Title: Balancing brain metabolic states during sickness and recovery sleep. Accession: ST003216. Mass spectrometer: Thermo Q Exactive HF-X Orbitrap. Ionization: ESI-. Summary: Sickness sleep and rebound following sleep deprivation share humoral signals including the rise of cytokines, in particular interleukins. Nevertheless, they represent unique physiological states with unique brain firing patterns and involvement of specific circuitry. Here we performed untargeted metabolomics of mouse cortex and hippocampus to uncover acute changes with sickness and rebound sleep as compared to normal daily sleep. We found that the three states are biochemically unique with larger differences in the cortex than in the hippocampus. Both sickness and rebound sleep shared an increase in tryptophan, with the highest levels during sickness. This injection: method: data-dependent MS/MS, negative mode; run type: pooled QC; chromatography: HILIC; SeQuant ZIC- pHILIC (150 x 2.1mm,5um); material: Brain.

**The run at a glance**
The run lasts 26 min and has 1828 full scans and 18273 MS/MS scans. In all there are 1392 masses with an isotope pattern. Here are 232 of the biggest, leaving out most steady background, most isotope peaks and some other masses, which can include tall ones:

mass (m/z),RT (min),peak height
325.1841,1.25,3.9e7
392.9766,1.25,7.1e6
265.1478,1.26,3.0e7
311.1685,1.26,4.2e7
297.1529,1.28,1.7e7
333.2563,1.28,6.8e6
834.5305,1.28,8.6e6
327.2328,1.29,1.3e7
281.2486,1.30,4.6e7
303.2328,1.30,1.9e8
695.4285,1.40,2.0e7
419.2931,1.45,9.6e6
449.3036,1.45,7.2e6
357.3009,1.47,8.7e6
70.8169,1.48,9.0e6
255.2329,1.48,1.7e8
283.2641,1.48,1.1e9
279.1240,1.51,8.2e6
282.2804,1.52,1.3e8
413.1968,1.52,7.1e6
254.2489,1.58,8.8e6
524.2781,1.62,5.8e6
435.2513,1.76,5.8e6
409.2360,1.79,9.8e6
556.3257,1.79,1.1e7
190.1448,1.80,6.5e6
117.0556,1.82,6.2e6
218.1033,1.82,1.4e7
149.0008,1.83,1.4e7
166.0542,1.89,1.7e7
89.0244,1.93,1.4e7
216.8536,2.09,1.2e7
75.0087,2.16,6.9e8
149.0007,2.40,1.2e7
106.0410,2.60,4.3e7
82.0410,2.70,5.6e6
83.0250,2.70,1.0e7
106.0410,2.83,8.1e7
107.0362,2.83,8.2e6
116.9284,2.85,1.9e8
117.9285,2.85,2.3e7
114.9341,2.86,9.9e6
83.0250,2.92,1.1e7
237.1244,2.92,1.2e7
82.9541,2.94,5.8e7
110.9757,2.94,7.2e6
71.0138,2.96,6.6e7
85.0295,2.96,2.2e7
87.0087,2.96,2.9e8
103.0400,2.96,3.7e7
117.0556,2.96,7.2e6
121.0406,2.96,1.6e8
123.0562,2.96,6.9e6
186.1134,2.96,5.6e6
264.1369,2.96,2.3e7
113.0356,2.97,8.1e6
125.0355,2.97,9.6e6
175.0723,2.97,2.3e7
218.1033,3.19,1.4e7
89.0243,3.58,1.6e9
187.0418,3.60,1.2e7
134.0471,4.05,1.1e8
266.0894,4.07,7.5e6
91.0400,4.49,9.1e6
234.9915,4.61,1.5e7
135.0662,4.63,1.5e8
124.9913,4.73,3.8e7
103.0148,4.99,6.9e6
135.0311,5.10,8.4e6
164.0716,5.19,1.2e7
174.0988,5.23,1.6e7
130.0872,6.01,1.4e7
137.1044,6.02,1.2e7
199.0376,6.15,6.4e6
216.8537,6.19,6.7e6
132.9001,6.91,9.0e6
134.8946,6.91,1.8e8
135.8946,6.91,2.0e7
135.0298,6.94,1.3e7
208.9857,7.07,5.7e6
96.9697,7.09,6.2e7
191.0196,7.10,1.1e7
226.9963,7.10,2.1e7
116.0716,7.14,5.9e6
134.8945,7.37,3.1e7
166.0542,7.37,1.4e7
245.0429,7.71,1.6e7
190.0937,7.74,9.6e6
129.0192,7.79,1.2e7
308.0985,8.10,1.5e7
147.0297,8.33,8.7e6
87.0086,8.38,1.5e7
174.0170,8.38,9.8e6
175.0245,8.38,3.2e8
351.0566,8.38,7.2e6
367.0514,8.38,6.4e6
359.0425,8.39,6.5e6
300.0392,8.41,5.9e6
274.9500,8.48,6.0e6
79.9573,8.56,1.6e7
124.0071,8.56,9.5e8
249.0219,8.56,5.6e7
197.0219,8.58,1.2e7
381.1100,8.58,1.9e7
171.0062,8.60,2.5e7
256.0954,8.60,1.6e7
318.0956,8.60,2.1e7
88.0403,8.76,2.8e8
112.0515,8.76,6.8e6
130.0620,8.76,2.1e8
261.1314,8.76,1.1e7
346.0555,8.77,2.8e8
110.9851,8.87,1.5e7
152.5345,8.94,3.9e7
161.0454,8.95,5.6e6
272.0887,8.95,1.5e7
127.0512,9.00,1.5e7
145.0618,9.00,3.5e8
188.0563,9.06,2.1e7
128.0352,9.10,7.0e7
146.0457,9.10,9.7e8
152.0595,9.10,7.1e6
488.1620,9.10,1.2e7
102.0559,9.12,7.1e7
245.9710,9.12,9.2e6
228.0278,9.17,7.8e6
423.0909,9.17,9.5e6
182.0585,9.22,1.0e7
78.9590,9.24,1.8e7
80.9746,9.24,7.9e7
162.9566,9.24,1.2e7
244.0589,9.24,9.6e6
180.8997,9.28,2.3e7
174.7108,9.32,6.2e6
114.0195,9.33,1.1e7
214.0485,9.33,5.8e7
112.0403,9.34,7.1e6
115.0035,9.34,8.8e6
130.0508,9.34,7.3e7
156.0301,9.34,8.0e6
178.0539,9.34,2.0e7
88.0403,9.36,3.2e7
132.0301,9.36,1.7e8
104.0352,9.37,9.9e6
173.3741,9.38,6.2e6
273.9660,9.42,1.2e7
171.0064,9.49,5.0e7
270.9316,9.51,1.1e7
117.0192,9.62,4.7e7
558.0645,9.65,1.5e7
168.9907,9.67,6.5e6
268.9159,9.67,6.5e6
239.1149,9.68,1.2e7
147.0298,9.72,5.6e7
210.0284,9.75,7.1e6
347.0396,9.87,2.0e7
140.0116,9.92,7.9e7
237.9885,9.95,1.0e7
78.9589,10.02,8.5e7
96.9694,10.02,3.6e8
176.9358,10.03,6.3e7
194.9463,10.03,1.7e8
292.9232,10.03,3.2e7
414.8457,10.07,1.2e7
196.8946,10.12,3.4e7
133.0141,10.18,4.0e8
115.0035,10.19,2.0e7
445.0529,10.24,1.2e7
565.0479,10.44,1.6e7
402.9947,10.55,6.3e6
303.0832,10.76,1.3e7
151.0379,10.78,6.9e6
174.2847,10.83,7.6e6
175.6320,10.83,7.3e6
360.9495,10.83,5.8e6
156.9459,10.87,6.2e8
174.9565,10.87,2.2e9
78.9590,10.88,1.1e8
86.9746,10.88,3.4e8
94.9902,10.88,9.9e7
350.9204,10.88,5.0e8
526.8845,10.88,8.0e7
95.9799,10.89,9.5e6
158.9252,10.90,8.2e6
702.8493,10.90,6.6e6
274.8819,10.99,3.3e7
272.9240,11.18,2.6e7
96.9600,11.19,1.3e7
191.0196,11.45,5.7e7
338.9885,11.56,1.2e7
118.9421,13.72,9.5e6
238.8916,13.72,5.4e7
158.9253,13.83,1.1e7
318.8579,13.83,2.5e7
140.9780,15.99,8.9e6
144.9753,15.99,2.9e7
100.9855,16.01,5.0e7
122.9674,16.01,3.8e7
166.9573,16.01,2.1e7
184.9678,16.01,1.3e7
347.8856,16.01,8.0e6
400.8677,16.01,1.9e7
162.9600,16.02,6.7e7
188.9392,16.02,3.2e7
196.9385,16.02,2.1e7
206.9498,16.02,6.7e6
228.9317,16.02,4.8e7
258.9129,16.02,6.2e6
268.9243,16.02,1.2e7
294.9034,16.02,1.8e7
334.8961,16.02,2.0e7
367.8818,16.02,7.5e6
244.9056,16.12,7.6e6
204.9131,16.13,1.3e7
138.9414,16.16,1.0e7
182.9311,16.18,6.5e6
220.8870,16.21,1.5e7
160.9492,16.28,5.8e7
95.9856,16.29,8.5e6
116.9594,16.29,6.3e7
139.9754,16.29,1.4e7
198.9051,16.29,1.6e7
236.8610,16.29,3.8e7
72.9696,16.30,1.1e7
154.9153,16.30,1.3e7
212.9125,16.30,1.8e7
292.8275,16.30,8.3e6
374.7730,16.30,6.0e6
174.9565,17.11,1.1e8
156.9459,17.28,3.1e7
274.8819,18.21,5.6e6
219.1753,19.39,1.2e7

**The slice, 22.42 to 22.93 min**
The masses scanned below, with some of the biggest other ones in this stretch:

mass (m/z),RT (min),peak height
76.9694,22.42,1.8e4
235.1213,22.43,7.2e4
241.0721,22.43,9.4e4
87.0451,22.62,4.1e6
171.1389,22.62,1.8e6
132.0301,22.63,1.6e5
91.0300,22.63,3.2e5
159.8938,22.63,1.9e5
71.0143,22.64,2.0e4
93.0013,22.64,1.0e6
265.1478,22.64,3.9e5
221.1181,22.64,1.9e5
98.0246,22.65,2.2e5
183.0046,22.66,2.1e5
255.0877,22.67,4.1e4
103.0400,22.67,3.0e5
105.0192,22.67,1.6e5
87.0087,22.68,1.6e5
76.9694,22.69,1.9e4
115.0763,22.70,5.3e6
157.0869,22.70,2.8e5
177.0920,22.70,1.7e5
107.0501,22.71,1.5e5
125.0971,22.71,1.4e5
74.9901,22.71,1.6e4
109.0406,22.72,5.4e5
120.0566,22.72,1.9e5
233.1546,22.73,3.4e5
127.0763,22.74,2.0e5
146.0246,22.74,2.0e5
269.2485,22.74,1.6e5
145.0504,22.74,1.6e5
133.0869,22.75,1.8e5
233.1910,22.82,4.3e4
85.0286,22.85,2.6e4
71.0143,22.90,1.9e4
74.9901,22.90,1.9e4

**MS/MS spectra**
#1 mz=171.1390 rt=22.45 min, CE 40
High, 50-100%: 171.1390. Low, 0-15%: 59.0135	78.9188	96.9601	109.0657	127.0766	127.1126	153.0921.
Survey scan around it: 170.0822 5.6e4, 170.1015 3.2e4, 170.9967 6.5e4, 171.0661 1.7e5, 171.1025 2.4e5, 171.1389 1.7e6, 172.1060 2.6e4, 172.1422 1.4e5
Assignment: Likely formula C10H20O2 ([M-H]-, ion C10H19O2-). Estimated probability 0.98.
Peaks:
  59.0135 = C2H3O2-
  109.0657 = C7H9O-
  127.0766 = C7H11O2- (loss of C3H8)
  127.1126 = C8H15O- (loss of C2H4O)
  171.1390 = precursor

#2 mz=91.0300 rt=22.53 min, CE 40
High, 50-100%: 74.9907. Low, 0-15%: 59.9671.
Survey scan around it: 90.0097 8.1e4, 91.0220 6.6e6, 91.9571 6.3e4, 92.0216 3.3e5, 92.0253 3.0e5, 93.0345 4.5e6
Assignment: Best ion formula, uncertain: C5H3N2-. Possibly formed in the source. Some main peaks are unassigned, so the spectrum may be mixed. The spectrum may be mixed.

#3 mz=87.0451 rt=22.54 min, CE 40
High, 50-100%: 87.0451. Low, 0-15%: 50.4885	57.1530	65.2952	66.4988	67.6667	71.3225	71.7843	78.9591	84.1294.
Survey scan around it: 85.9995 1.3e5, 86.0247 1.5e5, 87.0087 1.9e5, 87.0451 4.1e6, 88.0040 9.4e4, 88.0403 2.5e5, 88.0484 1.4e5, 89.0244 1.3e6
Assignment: Composition C4H7O2-; not identified further. This ion alone may not settle the call.

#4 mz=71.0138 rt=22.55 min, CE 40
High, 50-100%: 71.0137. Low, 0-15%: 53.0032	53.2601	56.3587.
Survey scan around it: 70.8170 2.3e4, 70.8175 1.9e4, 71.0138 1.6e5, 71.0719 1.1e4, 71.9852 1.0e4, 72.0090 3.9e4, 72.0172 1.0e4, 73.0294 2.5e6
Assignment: Composition C3H3O2-; not identified further. Possibly formed in the source.

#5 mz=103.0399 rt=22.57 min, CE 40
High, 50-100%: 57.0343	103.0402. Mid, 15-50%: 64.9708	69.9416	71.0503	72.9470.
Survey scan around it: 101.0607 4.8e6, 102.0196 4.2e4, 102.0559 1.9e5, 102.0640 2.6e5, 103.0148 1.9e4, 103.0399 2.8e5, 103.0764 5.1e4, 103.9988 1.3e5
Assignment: Composition C4H7O3-; not identified further. Estimated probability 1.00.
Peaks:
  57.0343 = C3H5O- (loss of CH2O2)
  103.0402 = precursor

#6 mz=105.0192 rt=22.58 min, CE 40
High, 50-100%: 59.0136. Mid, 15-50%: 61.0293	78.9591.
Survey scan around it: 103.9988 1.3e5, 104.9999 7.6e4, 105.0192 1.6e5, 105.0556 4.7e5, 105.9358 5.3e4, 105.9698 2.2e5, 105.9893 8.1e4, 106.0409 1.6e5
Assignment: Composition C3H5O4-; not identified further. Estimated probability 1.00.
Peaks:
  59.0136 = C2H3O2- (loss of CH2O2)
  61.0293 = C2H5O2- (loss of CO2)

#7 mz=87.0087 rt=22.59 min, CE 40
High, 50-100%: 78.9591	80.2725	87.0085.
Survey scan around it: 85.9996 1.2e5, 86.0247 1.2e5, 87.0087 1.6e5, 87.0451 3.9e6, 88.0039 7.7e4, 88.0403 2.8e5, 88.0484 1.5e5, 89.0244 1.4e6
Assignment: Composition C3H3O3-; not identified further. This scan alone may not settle the call. The spectrum may be mixed.

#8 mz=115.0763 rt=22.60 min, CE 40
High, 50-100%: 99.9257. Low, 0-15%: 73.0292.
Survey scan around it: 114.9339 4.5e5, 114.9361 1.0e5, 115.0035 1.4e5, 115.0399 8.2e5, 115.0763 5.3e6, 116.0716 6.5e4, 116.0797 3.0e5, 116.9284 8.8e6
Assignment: Likely formula C6H12O2 ([M-H]-, ion C6H11O2-). Some main peaks are unassigned, so the spectrum may be mixed.

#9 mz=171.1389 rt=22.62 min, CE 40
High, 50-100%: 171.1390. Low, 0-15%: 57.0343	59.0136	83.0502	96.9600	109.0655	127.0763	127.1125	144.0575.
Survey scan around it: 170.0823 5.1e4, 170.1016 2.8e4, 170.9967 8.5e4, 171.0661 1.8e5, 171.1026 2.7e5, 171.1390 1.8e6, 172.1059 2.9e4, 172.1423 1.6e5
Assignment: Likely formula C10H20O2 ([M-H]-, ion C10H19O2-). Estimated probability 0.97.
Peaks:
  57.0343 = C3H5O-
  59.0136 = C2H3O2-
  83.0502 = C5H7O- (loss of C5H12O)
  109.0655 = C7H9O-
  127.0763 = C7H11O2- (loss of C3H8)
  127.1125 = C8H15O- (loss of C2H4O)
  171.1390 = precursor

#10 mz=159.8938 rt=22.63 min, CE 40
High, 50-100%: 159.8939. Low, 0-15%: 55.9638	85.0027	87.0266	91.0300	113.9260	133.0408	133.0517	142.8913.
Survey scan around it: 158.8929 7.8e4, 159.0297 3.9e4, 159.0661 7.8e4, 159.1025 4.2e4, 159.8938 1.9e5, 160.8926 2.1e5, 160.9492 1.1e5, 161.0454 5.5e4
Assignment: Likely inorganic or metal-containing ion. This scan alone may not settle the call. Estimated probability 0.78.

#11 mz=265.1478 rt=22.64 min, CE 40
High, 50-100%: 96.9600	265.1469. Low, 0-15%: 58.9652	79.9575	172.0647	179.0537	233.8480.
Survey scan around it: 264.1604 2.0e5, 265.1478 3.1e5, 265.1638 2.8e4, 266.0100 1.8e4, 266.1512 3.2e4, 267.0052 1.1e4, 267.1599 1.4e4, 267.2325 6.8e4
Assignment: Likely formula C12H26O4S ([M-H]-, ion C12H25O4S-). Estimated probability 0.95. Class: Organic sulfuric acids and derivatives.
Peaks:
  96.9600 = HO4S-
  265.1469 = precursor
Possible structures for C12H26O4S [M-H]- (probability):
  Dodecyl sulfate, CCCCCCCCCCCCOS(=O)(=O)O 0.29
  dodecan-5-yl hydrogen sulfate, CCCCCCCC(CCCC)OS(=O)(=O)O 0.06
  dodecan-6-yl hydrogen sulfate, CCCCCCC(CCCCC)OS(=O)(=O)O 0.06
  7-methylundecyl hydrogen sulfate, CCCCC(C)CCCCCCOS(=O)(=O)O 0.05
  not listed 0.54

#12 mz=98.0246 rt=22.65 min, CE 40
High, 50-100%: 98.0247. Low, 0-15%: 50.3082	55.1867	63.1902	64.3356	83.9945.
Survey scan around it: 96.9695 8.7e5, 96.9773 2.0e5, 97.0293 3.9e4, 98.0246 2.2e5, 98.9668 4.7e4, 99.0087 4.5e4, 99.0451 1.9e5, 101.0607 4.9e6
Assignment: Composition C4H4NO2-; not identified further. This scan alone may not settle the call.

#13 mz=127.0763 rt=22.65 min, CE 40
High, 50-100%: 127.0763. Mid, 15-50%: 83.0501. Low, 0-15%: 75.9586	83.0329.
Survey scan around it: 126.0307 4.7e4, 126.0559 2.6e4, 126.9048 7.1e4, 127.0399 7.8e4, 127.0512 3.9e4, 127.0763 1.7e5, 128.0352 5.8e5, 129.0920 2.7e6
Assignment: Likely formula C7H12O2 ([M-H]-, ion C7H11O2-). Estimated probability 0.89. The spectrum may be mixed.
Peaks:
  83.0501 = C5H7O- (loss of C2H4O)
  127.0763 = precursor
Possible structures for C7H12O2 [M-H]- (probability):
  2-heptenoic acid, CCCCC=CC(=O)O 0.18
  Cyclohexanecarboxylic acid, O=C(O)C1CCCCC1 0.13
  3-Methyl-2-hexenoic acid, CCCC(C)=CC(=O)O 0.07
  not listed 0.62

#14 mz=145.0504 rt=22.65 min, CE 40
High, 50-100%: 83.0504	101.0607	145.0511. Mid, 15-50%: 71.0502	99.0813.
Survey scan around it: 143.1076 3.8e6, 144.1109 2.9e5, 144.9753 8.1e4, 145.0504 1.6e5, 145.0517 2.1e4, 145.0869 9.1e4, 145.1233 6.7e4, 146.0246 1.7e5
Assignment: Composition C6H9O4-; not identified further. Estimated probability 1.00. Class: Fatty Acyls.
Peaks:
  71.0502 = C4H7O- (loss of C2H2O3)
  83.0504 = C5H7O- (loss of CH2O3)
  101.0607 = C5H9O2- (loss of CO2)
  145.0511 = precursor

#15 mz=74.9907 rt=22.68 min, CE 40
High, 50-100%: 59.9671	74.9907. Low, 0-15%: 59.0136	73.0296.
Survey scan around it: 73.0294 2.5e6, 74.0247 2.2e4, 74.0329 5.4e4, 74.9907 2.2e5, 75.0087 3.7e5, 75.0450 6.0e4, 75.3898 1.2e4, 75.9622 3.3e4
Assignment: Likely formula C2H4OS ([M-H]-, ion C2H3OS-). Estimated probability 0.88. The spectrum may be mixed.
Possible structures for C2H4OS [M-H]- (probability):
  Thioacetic acid, CC(=O)S 0.55
  not listed 0.45

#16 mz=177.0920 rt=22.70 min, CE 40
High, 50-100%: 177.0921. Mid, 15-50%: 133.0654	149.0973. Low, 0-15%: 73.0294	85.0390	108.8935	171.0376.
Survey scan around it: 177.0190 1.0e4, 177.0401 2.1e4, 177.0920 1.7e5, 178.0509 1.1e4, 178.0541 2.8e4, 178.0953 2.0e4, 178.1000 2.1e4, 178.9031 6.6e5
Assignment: Likely formula C11H14O2 ([M-H]-, ion C11H13O2-). Estimated probability 0.95.
Peaks:
  73.0294 = C3H5O2-
  133.0654 = C9H9O- (loss of C2H4O)
  149.0973 = C10H13O- (loss of CO)
  177.0921 = precursor
Possible structures for C11H14O2 [M-H]- (probability):
  4-tert-Butylbenzoic acid, CC(C)(C)c1ccc(C(=O)O)cc1 0.11
  3-tert-Butyl-2-hydroxybenzaldehyde, CC(C)(C)c1cccc(C=O)c1O 0.03
  not listed 0.86

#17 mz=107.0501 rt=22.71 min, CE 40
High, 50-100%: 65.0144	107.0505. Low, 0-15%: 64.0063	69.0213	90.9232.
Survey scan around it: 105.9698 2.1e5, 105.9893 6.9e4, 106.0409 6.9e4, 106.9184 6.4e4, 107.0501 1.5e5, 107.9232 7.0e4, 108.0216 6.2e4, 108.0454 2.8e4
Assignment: Composition C7H7O-; not identified further. Possibly formed in the source.

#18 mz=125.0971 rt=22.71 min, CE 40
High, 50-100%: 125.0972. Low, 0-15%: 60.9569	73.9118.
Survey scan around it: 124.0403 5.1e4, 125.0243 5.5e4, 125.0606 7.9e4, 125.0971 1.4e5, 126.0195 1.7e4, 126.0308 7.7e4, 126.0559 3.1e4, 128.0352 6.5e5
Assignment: Composition C8H13O-; not identified further. Possibly formed in the source. The spectrum may be mixed.

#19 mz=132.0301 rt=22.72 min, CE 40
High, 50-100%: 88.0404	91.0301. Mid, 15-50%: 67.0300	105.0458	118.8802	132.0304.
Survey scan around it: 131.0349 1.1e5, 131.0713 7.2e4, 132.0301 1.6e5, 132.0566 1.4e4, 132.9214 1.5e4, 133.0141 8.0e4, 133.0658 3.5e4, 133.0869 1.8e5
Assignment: Composition C4H6NO4-; not identified further.

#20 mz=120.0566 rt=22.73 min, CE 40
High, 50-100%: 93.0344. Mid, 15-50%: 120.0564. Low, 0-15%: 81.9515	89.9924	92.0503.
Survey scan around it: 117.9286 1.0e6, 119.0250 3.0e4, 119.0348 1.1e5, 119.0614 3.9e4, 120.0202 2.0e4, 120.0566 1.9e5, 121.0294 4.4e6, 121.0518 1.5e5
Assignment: Best ion formula, uncertain: C6H6N3-.

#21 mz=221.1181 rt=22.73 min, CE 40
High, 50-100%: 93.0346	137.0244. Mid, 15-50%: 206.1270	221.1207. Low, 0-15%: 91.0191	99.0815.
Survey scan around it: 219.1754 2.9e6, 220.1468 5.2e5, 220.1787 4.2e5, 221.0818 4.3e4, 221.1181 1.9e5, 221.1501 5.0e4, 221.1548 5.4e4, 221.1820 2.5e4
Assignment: Tentatively Hexyl salicylate, CCCCCCOC(=O)c1ccccc1O or a related isomer (C13H18O3, [M-H]-). Estimated probability 0.51. Class: Benzene and substituted derivatives. The spectrum may be mixed.
Peaks:
  93.0346 = C6H5O-
  99.0815 = C6H11O-
  137.0244 = C7H5O3- (loss of C6H12)
  221.1207 = precursor
Possible structures for C13H18O3 [M-H]- (probability):
  Hexyl salicylate, CCCCCCOC(=O)c1ccccc1O 0.41
  not listed 0.59

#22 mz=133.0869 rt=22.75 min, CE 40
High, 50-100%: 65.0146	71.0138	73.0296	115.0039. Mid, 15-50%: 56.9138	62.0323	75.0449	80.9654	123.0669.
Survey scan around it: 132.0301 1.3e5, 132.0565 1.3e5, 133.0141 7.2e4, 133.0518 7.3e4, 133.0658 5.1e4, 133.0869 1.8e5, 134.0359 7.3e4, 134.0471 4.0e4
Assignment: Best ion formula, uncertain: C6H13O3-. The spectrum may be mixed.

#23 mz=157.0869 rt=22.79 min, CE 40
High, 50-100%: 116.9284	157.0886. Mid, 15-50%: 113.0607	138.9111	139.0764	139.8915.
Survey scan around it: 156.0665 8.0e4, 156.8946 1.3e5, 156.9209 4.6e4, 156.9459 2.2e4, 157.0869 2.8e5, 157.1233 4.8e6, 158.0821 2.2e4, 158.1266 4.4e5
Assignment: Likely formula C8H14O3 ([M-H]-, ion C8H13O3-). The spectrum may be mixed.

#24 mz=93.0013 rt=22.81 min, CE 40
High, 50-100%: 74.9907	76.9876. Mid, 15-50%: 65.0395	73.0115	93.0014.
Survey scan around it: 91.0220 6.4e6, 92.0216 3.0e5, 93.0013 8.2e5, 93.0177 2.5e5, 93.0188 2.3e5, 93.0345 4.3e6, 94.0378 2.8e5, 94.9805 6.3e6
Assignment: Best ion formula, uncertain: C2H5O2S-. This ion alone may not settle the call. The spectrum may be mixed.

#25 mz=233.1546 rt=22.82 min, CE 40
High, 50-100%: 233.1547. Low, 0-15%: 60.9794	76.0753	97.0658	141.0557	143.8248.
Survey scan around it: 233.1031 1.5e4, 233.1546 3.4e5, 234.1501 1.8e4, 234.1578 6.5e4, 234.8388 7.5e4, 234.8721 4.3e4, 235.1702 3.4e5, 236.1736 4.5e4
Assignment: Composition C15H21O2-; not identified further.

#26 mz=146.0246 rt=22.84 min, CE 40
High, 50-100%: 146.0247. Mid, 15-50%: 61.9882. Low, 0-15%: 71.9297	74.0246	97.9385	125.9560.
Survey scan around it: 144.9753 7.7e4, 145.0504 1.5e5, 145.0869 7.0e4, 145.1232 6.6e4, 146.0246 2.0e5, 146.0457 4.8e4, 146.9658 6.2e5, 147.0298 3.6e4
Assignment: Composition C8H4NO2-; not identified further.

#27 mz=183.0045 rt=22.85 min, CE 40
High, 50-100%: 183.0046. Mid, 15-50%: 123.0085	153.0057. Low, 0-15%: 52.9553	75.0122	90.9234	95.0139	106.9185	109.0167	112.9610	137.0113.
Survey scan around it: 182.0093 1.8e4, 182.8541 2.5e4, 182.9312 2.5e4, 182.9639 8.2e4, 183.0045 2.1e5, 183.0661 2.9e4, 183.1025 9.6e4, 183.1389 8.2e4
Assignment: Likely formula C6H4N2O5 ([M-H]-, ion C6H3N2O5-). The spectrum may be mixed.

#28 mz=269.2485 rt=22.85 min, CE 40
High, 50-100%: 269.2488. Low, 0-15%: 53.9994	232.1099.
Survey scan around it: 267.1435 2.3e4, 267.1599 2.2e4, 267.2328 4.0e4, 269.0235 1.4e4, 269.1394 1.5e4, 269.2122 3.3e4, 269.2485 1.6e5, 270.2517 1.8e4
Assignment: Composition C17H33O2-; not identified further. This scan alone may not settle the call.

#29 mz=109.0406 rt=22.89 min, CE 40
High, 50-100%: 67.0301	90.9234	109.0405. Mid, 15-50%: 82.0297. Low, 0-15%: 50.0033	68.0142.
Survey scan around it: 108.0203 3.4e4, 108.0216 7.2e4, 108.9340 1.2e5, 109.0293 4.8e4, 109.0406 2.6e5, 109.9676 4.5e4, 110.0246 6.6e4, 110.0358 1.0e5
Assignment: Likely formula C5H6N2O ([M-H]-, ion C5H5N2O-).

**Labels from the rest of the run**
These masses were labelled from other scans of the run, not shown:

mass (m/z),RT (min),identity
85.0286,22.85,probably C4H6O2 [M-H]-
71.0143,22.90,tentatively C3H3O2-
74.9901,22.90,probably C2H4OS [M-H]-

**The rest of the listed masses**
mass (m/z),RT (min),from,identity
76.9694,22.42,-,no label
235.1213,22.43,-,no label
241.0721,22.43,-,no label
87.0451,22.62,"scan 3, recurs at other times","probably C4H7O2- (perhaps background, or a peak's tail)"
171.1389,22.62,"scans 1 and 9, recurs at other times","probably C10H20O2 [M-H]- (perhaps background, or a peak's tail)"
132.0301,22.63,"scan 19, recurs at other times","probably C4H6NO4- (perhaps background, or a peak's tail)"
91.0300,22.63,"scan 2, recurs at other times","tentatively C5H3N2- (the spectrum may be mixed) (perhaps background, or a peak's tail)"
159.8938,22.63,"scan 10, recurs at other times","probably an inorganic or metal-containing ion (perhaps background, or a peak's tail)"
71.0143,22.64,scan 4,probably C3H3O2-
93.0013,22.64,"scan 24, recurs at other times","tentatively C2H5O2S- (the spectrum may be mixed) (perhaps background, or a peak's tail)"
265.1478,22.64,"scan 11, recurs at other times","probably C12H26O4S [M-H]- (perhaps background, or a peak's tail)"
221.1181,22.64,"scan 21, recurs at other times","tentatively Hexyl salicylate or an isomer, C13H18O3 [M-H]- (the spectrum may be mixed) (perhaps background, or a peak's tail)"
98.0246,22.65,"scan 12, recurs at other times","probably C4H4NO2- (perhaps background, or a peak's tail)"
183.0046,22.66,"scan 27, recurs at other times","probably C6H4N2O5 [M-H]- (the spectrum may be mixed) (perhaps background, or a peak's tail)"
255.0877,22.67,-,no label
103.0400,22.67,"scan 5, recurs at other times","C4H7O3- (perhaps background, or a peak's tail)"
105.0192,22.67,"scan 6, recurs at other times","C3H5O4- (perhaps background, or a peak's tail)"
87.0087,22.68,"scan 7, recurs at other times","probably C3H3O3- (the spectrum may be mixed) (perhaps background, or a peak's tail)"
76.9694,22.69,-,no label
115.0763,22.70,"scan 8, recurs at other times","probably C6H12O2 [M-H]- (the spectrum may be mixed) (perhaps background, or a peak's tail)"
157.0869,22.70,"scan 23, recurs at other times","probably C8H14O3 [M-H]- (the spectrum may be mixed) (perhaps background, or a peak's tail)"
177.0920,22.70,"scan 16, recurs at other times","probably C11H14O2 [M-H]- (perhaps background, or a peak's tail)"
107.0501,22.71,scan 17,probably C7H7O-
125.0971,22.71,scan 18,probably C8H13O- (the spectrum may be mixed)
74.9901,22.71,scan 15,probably C2H4OS [M-H]- (the spectrum may be mixed)
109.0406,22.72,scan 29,probably C5H6N2O [M-H]-
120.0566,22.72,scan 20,tentatively C6H6N3-
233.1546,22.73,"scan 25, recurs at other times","probably C15H21O2- (perhaps background, or a peak's tail)"
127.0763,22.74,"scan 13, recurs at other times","probably C7H12O2 [M-H]- (the spectrum may be mixed) (perhaps background, or a peak's tail)"
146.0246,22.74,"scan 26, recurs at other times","probably C8H4NO2- (perhaps background, or a peak's tail)"
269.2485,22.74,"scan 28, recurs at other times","probably C17H33O2- (perhaps background, or a peak's tail)"
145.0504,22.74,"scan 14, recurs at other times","C6H9O4- (perhaps background, or a peak's tail)"
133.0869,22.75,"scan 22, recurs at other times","tentatively C6H13O3- (the spectrum may be mixed) (perhaps background, or a peak's tail)"
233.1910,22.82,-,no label